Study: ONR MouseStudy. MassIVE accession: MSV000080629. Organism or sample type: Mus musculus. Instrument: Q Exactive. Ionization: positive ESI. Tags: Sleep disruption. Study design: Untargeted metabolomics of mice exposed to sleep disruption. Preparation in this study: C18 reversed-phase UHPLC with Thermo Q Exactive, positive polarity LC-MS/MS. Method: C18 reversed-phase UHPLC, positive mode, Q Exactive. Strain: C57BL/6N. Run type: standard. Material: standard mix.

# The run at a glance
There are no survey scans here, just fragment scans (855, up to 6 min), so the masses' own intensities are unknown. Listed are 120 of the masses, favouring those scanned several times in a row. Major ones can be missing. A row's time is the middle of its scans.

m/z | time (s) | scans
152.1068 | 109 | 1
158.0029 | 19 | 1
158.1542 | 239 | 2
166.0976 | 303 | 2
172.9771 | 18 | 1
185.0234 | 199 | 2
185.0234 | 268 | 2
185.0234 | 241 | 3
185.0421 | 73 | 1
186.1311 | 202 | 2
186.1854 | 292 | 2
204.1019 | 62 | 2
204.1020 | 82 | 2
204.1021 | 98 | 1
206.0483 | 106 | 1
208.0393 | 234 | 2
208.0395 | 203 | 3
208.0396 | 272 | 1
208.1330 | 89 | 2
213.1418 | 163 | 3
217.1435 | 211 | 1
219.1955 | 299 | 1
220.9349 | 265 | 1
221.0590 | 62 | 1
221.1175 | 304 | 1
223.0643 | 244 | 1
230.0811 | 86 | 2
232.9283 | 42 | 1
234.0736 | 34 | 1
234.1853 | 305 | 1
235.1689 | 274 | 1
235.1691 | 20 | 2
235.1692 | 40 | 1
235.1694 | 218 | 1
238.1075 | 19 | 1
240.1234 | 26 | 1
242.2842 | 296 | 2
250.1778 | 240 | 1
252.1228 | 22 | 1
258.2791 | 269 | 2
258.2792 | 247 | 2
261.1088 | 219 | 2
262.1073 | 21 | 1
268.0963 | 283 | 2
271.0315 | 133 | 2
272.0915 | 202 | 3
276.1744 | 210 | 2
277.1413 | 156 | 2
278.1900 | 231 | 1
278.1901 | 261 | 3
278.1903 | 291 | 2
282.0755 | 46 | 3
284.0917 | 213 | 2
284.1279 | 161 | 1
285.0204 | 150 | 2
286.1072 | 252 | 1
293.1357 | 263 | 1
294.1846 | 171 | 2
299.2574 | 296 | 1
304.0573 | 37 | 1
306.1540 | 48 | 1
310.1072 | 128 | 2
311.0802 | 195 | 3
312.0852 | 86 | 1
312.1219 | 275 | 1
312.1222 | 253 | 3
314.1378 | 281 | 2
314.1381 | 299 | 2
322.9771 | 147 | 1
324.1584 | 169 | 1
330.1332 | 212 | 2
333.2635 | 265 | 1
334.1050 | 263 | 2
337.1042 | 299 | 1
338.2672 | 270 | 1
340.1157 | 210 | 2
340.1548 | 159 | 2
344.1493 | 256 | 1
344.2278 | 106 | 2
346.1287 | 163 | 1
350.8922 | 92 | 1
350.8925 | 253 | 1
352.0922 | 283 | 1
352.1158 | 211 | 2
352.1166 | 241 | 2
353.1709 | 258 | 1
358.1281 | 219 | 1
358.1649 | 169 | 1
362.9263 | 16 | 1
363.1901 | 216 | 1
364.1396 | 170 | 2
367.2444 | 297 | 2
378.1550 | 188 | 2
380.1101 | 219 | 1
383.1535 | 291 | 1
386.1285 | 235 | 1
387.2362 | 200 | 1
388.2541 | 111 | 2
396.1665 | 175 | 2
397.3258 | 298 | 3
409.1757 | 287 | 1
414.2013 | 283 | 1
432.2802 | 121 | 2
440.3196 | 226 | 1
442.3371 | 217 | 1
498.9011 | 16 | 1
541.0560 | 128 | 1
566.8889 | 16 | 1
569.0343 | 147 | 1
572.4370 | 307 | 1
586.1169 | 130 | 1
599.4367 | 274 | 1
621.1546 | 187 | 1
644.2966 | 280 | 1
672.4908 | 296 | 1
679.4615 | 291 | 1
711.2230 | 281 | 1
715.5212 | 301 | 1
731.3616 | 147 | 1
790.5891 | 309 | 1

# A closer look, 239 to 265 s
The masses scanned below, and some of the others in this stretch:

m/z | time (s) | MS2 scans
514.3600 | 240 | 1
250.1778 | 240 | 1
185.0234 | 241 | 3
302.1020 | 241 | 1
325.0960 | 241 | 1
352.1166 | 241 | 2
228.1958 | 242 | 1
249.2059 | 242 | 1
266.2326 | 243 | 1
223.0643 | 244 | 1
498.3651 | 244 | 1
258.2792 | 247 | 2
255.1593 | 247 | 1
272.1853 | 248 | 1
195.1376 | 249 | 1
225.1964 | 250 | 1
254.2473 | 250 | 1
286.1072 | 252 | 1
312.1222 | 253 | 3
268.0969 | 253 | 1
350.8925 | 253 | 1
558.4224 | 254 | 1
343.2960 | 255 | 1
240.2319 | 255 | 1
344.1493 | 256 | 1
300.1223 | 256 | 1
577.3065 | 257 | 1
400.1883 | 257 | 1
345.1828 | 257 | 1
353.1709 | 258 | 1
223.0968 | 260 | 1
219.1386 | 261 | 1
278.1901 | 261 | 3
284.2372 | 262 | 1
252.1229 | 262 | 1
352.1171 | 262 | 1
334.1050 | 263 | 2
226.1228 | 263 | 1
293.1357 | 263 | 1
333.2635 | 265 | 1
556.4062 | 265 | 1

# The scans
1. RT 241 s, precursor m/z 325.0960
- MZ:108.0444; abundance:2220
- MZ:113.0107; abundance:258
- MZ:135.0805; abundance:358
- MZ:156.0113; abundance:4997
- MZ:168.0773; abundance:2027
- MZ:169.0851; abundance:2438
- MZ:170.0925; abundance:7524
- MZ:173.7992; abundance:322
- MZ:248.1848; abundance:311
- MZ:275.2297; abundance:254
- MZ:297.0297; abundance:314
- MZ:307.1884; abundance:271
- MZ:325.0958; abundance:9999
C13H17N4O4S+; most likely C13H16N4O4S as [M+H]+. No structure assigned. Estimated probability 0.98. Class: Benzene and substituted derivatives.
Chance of each structure for C13H16N4O4S [M+H]+: COc1cc(N(C)S(=O)(=O)c2ccc(N)cc2)nc(OC)n1 (24%) | COc1cc(OC)nc(N(C)S(=O)(=O)c2ccc(N)cc2)n1 (6%) | something else (70%)
Peak assignments: 108.0444 C6H6NO+ | 135.0805 C9H11O+ | 156.0113 C6H6NO2S+ | 168.0773 C7H10N3O2+ | 169.0851 C9H13O3+ | 170.0925 C7H12N3O2+ | 325.0958 C13H17N4O4S+ (precursor)

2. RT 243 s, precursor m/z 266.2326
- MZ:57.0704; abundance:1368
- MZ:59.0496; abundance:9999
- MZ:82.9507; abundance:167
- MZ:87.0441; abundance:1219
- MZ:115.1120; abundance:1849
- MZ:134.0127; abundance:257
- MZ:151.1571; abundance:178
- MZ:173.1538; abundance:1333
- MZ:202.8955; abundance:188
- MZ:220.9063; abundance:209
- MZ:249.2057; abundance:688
Tentatively Tri(propylene glycol) butyl ether, CCCCOCC(C)OCC(C)OCC(C)O or a related isomer (C13H28O4, [M+NH4]+). Estimated probability 0.55. Class: Organooxygen compounds.
Chance of each structure for C13H28O4 [M+NH4]+: Tri(propylene glycol) butyl ether, CCCCOCC(C)OCC(C)OCC(C)O (37%) | 3-[3-(3-butoxypropoxy)propoxy]propan-1-ol, CCCCOCCCOCCCOCCCO (14%) | something else (49%)
Peak assignments: 57.0704 C4H9+ | 59.0496 C3H7O+ | 87.0441 C4H7O2+ | 115.1120 C7H15O+ | 173.1538 C10H21O2+ | 249.2057 C13H29O4+ (loss of NH3)

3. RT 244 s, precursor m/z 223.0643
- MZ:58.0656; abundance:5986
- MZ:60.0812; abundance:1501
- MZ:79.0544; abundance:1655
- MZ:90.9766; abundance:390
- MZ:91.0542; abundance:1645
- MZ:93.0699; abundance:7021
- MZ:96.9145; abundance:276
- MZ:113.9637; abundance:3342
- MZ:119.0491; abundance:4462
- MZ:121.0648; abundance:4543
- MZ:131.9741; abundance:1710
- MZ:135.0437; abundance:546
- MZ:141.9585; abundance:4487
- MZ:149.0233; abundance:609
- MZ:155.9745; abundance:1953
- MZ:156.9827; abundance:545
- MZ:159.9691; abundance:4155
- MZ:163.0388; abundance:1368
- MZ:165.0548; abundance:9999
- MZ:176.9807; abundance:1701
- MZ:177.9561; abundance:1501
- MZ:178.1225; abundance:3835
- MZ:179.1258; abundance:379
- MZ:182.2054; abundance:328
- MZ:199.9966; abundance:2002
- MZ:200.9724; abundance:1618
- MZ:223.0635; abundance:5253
Fragments with one fitting formula: 121.0648 C8H9O+, 93.0699 C7H9+, 91.0542 C7H7+, 79.0544 C6H7+, 58.0656 C3H8N+. Possible markers: 91.0542 (benzyl or tropylium). No confident formula. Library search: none.

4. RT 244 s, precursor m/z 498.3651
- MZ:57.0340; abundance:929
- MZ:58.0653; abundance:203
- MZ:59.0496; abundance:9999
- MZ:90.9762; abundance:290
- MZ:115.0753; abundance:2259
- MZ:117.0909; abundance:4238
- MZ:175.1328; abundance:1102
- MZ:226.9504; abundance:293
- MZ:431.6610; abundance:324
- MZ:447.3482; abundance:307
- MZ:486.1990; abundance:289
C24H52NO9+; most likely C24H48O9 as [M+NH4]+. No structure assigned. Estimated probability 0.88. Class: Organooxygen compounds.
Peak assignments: 57.0340 C3H5O+ | 59.0496 C3H7O+ | 115.0753 C6H11O2+ | 117.0909 C6H13O2+ | 175.1328 C9H19O3+

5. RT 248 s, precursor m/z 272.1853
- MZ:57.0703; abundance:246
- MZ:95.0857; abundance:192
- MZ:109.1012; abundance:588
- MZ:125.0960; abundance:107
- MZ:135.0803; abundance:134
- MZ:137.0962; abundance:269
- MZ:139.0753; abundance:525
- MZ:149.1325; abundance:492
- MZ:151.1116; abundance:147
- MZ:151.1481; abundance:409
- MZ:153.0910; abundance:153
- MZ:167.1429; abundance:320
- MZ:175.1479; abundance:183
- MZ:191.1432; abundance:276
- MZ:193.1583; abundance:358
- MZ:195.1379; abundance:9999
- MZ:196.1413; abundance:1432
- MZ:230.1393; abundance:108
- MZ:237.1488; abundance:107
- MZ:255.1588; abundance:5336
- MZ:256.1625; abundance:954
Ion formula C14H26NO4+; adduct and structure open. Estimated probability 1.00.
Peak assignments: 109.1012 C8H13+ | 139.0753 C8H11O2+ | 149.1325 C11H17+ | 151.1481 C11H19+ | 195.1379 C12H19O2+ (loss of C2H7NO2) | 255.1588 C14H23O4+ (loss of NH3)

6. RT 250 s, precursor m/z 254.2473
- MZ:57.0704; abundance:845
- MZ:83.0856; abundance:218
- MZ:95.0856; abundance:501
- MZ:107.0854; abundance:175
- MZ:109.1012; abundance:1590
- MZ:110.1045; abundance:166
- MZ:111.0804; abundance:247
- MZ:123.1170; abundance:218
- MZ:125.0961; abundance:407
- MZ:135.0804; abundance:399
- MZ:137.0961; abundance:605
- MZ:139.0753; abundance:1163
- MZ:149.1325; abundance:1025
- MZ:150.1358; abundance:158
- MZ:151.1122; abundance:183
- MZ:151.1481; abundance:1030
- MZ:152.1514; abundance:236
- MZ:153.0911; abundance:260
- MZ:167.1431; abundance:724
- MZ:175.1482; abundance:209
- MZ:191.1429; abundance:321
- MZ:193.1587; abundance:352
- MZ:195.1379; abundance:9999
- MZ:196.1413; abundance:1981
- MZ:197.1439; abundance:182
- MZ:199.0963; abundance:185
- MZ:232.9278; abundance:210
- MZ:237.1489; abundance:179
Fragments with one fitting formula: 167.1431 C11H19O+, 151.1481 C11H19+, 109.1012 C8H13+, 95.0856 C7H11+, 57.0704 C4H9+. No confident formula. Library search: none.

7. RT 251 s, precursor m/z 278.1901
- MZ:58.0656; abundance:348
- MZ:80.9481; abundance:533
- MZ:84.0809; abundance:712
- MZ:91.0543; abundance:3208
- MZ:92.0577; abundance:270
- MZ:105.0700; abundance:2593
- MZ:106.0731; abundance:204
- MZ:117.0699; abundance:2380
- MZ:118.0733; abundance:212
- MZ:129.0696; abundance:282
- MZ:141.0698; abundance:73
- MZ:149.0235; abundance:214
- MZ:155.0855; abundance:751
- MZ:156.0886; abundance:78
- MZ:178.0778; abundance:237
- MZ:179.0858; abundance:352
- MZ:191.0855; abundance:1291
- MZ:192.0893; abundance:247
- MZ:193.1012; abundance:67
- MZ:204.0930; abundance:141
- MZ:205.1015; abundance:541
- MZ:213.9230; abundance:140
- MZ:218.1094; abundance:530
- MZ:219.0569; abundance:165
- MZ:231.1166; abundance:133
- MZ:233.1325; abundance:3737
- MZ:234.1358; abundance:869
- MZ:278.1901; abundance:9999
Ion formula C20H24N+; adduct and structure open. Estimated probability 1.00. Class: Dibenzocycloheptenes.
Peak assignments: 58.0656 C3H8N+ | 84.0809 C5H10N+ | 91.0543 C7H7+ | 105.0700 C8H9+ | 117.0699 C9H9+ | 129.0696 C10H9+ | 155.0855 C12H11+ | 179.0858 C14H11+ (loss of C6H13N) | 191.0855 C15H11+ (loss of C5H13N) | 205.1015 C16H13+ (loss of C4H11N) | 218.1094 C17H14+• | 233.1325 C18H17+ (loss of C2H7N) | 278.1901 C20H24N+ (precursor)

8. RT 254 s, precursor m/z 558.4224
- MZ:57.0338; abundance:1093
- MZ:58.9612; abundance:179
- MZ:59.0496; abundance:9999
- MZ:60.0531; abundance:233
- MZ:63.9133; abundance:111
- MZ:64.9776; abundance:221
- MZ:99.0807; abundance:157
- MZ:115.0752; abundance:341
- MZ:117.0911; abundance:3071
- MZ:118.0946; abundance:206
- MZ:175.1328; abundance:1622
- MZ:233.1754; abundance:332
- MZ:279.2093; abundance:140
[M+NH4]+ of C27H56O10: PPG (9), CC(O)COC(C)COC(C)COC(C)COC(C)COC(C)COC(C)COC(C)COC(C)CO. Estimated probability 0.97. Class: Organooxygen compounds.
Chance of each structure for C27H56O10 [M+NH4]+: PPG (9), CC(O)COC(C)COC(C)COC(C)COC(C)COC(C)COC(C)COC(C)COC(C)CO (97%) | something else (3%)
Peak assignments: 57.0338 C3H5O+ | 59.0496 C3H7O+ | 117.0911 C6H13O2+ | 175.1328 C9H19O3+

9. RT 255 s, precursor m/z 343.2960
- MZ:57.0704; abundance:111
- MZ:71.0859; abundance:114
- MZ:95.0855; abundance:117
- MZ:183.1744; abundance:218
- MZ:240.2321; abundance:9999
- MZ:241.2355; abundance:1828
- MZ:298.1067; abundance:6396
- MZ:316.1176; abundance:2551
Tentative composition C19H39N2O3+. A better scan would help confirm this. Some main peaks are unassigned, so the spectrum may be mixed.

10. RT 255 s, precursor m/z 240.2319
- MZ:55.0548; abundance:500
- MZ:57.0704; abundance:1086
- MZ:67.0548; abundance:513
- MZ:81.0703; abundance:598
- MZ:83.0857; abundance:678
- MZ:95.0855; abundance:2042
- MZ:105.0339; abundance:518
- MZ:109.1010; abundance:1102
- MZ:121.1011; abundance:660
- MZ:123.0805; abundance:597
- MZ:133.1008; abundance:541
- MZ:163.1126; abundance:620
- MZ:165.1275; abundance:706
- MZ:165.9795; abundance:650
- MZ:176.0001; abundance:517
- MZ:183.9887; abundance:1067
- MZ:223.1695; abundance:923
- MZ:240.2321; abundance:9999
Tentative composition C15H30NO+. Estimated probability 0.86.
Peak assignments: 55.0548 C4H7+ | 57.0704 C4H9+ | 67.0548 C5H7+ | 81.0703 C6H9+ | 83.0857 C6H11+ | 95.0855 C7H11+ | 109.1010 C8H13+ | 121.1011 C9H13+ | 123.0805 C8H11O+ | 240.2321 C15H30NO+ (precursor)

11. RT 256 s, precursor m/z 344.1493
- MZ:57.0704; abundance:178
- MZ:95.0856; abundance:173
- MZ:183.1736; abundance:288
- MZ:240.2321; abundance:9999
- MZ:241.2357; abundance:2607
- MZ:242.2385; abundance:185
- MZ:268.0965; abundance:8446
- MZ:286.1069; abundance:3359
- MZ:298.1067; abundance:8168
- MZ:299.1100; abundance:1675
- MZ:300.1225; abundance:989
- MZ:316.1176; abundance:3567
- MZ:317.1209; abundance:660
C19H22NO5+; most likely C19H21NO5 as [M+H]+. No structure assigned. Estimated probability 0.86.
Peak assignments: 268.0965 C16H14NO3+ (loss of C3H8O2) | 286.1069 C16H16NO4+ (loss of C3H6O) | 298.1067 C17H16NO4+ (loss of C2H6O) | 300.1225 C17H18NO4+ (loss of C2H4O) | 316.1176 C17H18NO5+ (loss of C2H4)

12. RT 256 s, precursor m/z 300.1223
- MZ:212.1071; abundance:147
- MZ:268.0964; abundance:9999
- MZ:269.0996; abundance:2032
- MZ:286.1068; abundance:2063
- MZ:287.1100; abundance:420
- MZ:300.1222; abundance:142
C17H18NO4+; most likely C17H17NO4 as [M+H]+. No structure assigned. Estimated probability 0.99. Class: Coumarins and derivatives.
Chance of each structure for C17H17NO4 [M+H]+: COC(=O)c1cc2cc3c4c(c2oc1=O)CCCN4CCC3 (in silico) (20%) | something else (80%)
Peak assignments: 268.0964 C16H14NO3+ (loss of CH4O) | 286.1068 C16H16NO4+ (loss of CH2) | 300.1222 C17H18NO4+ (precursor)

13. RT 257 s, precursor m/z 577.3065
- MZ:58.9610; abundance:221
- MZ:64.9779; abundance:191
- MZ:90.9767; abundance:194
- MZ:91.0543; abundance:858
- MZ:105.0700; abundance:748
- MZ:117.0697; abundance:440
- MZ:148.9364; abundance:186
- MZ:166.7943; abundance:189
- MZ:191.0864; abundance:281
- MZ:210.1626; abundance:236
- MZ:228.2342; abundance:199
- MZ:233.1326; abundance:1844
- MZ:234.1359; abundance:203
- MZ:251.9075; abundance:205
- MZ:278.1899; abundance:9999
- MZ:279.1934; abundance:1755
Fragments with one fitting formula: 105.0700 C8H9+, 91.0543 C7H7+. No confident formula. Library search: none.

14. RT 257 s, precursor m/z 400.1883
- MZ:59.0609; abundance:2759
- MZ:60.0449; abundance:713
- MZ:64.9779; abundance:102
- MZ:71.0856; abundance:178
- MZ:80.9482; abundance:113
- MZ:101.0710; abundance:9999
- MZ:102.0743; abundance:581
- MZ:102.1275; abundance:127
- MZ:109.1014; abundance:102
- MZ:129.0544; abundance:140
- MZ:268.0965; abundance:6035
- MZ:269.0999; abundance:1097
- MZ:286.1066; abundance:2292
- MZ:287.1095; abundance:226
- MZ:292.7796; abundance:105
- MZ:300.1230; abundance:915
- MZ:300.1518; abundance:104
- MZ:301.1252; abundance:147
Fragments with one fitting formula: 101.0710 C4H9N2O+, 60.0449 C2H6NO+, 59.0609 C2H7N2+. Candidate ion formulas, none certain: C21H26N3O5+, score 0.14. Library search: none.

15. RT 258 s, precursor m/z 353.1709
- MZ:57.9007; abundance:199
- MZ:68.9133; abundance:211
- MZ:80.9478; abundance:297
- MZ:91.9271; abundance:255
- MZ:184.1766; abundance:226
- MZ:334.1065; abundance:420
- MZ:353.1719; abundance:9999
Tentative composition C20H26NaO4+. This ion alone may not settle the call.

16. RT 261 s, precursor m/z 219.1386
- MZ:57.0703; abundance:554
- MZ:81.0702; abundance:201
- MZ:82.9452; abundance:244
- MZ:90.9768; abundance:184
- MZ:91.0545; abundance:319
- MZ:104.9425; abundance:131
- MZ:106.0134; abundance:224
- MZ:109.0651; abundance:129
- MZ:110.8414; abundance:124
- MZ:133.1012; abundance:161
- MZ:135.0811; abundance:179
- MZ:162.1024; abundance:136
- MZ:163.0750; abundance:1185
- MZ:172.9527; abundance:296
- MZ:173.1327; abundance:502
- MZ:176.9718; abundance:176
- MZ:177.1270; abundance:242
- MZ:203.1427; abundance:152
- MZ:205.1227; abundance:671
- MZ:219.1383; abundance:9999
Tentative composition C14H19O2+. Estimated probability 0.81.
Peak assignments: 57.0703 C4H9+ | 81.0702 C6H9+ | 91.0545 C7H7+ | 109.0651 C7H9O+ | 133.1012 C10H13+ (loss of C4H6O2) | 135.0811 C9H11O+ (loss of C5H8O) | 163.0750 C10H11O2+ (loss of C4H8) | 173.1327 C13H17+ (loss of CH2O2) | 177.1270 C12H17O+ (loss of C2H2O) | 205.1227 C13H17O2+ (loss of CH2) | 219.1383 C14H19O2+ (precursor)

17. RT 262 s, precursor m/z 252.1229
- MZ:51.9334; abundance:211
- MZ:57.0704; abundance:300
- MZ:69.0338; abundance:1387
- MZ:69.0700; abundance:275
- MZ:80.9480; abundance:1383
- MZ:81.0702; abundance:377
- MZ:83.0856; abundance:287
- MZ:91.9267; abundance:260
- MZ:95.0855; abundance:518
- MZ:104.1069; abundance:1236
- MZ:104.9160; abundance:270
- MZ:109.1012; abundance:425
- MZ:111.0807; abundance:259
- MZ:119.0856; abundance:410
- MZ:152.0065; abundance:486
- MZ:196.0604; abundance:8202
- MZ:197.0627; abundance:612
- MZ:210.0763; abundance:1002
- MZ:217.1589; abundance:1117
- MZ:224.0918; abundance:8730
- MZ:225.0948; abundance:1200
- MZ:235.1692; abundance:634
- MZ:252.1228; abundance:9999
Likely CCOC(=O)c1cc(C(=O)OCC)c(C)nc1C (C13H17NO4, [M+H]+). Estimated probability 0.73.
Chance of each structure for C13H17NO4 [M+H]+: CCOC(=O)c1cc(C(=O)OCC)c(C)nc1C (73%) | something else (27%)
Peak assignments: 69.0338 C4H5O+ | 81.0702 C6H9+ | 95.0855 C7H11+ | 104.1069 C5H14NO+ | 109.1012 C8H13+ | 119.0856 C9H11+ | 196.0604 C9H10NO4+ (loss of C4H8) | 210.0763 C10H12NO4+ (loss of C3H6) | 224.0918 C11H14NO4+ (loss of C2H4) | 252.1228 C13H18NO4+ (precursor)

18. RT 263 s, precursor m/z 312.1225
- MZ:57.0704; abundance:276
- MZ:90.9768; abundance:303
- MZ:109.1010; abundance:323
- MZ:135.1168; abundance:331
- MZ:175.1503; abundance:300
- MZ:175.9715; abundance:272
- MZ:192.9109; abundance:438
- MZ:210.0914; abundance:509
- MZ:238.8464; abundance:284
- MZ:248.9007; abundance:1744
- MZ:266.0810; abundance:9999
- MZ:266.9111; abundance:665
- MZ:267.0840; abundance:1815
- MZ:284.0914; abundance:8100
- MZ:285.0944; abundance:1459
C18H18NO4+; most likely C18H17NO4 as [M+H]+. No structure assigned. A better scan would help confirm this. Estimated probability 0.85.
Peak assignments: 210.0914 C14H12NO+ | 266.0810 C16H12NO3+ (loss of C2H6O) | 284.0914 C16H14NO4+ (loss of C2H4)

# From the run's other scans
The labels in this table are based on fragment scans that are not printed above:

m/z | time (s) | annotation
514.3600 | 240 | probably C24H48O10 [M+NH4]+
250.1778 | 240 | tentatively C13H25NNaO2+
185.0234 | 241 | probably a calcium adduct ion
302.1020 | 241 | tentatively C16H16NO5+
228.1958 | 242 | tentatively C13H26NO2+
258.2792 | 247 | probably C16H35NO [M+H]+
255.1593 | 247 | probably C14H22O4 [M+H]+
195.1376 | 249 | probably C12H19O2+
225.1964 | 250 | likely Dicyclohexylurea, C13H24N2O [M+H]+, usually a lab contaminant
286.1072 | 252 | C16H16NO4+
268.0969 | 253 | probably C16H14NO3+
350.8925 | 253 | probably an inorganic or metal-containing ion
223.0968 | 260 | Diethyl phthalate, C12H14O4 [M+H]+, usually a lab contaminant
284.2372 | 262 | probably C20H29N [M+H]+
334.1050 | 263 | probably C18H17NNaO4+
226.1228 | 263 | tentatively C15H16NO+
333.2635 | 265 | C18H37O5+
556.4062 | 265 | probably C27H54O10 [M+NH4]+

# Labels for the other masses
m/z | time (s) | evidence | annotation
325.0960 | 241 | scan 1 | probably C13H16N4O4S [M+H]+
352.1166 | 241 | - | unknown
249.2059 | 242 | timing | probably [M+H]+ of the molecule that gives 266.2326 (tentatively Tri(propylene glycol) butyl ether or an isomer), usually a lab contaminant
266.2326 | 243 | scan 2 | tentatively Tri(propylene glycol) butyl ether or an isomer, C13H28O4 [M+NH4]+, usually a lab contaminant
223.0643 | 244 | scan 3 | unknown
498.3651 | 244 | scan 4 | probably C24H48O9 [M+NH4]+
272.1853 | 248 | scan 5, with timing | probably [M+NH4]+ of the molecule that gives 255.1593 (C14H22O4)
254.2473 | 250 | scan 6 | unknown
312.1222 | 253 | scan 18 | probably C18H17NO4 [M+H]+
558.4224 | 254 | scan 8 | PPG (9), C27H56O10 [M+NH4]+, usually a lab contaminant
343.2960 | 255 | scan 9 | tentatively C19H39N2O3+ (the spectrum may be mixed)
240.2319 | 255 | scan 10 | tentatively C15H30NO+
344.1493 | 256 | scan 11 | probably C19H21NO5 [M+H]+
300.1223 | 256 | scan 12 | probably C17H17NO4 [M+H]+
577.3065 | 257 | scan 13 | unknown
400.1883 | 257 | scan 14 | unknown
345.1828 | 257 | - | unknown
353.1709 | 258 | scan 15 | tentatively C20H26NaO4+
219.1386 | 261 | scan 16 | tentatively C14H19O2+
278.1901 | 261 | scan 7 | C20H24N+
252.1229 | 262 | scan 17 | likely CCOC(=O)c1cc(C(=O)OCC)c(C)nc1C, C13H17NO4 [M+H]+
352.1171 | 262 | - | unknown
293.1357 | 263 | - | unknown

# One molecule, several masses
- At 243 s, 2 masses probably come from one molecule, tentatively Tri(propylene glycol) butyl ether or an isomer (C13H28O4), usually a lab contaminant: 266.2326 [M+NH4]+ and 249.2059 [M+H]+.
- At 247 s, 2 masses probably come from one molecule, C14H22O4: 255.1593 [M+H]+ and 272.1853 [M+NH4]+.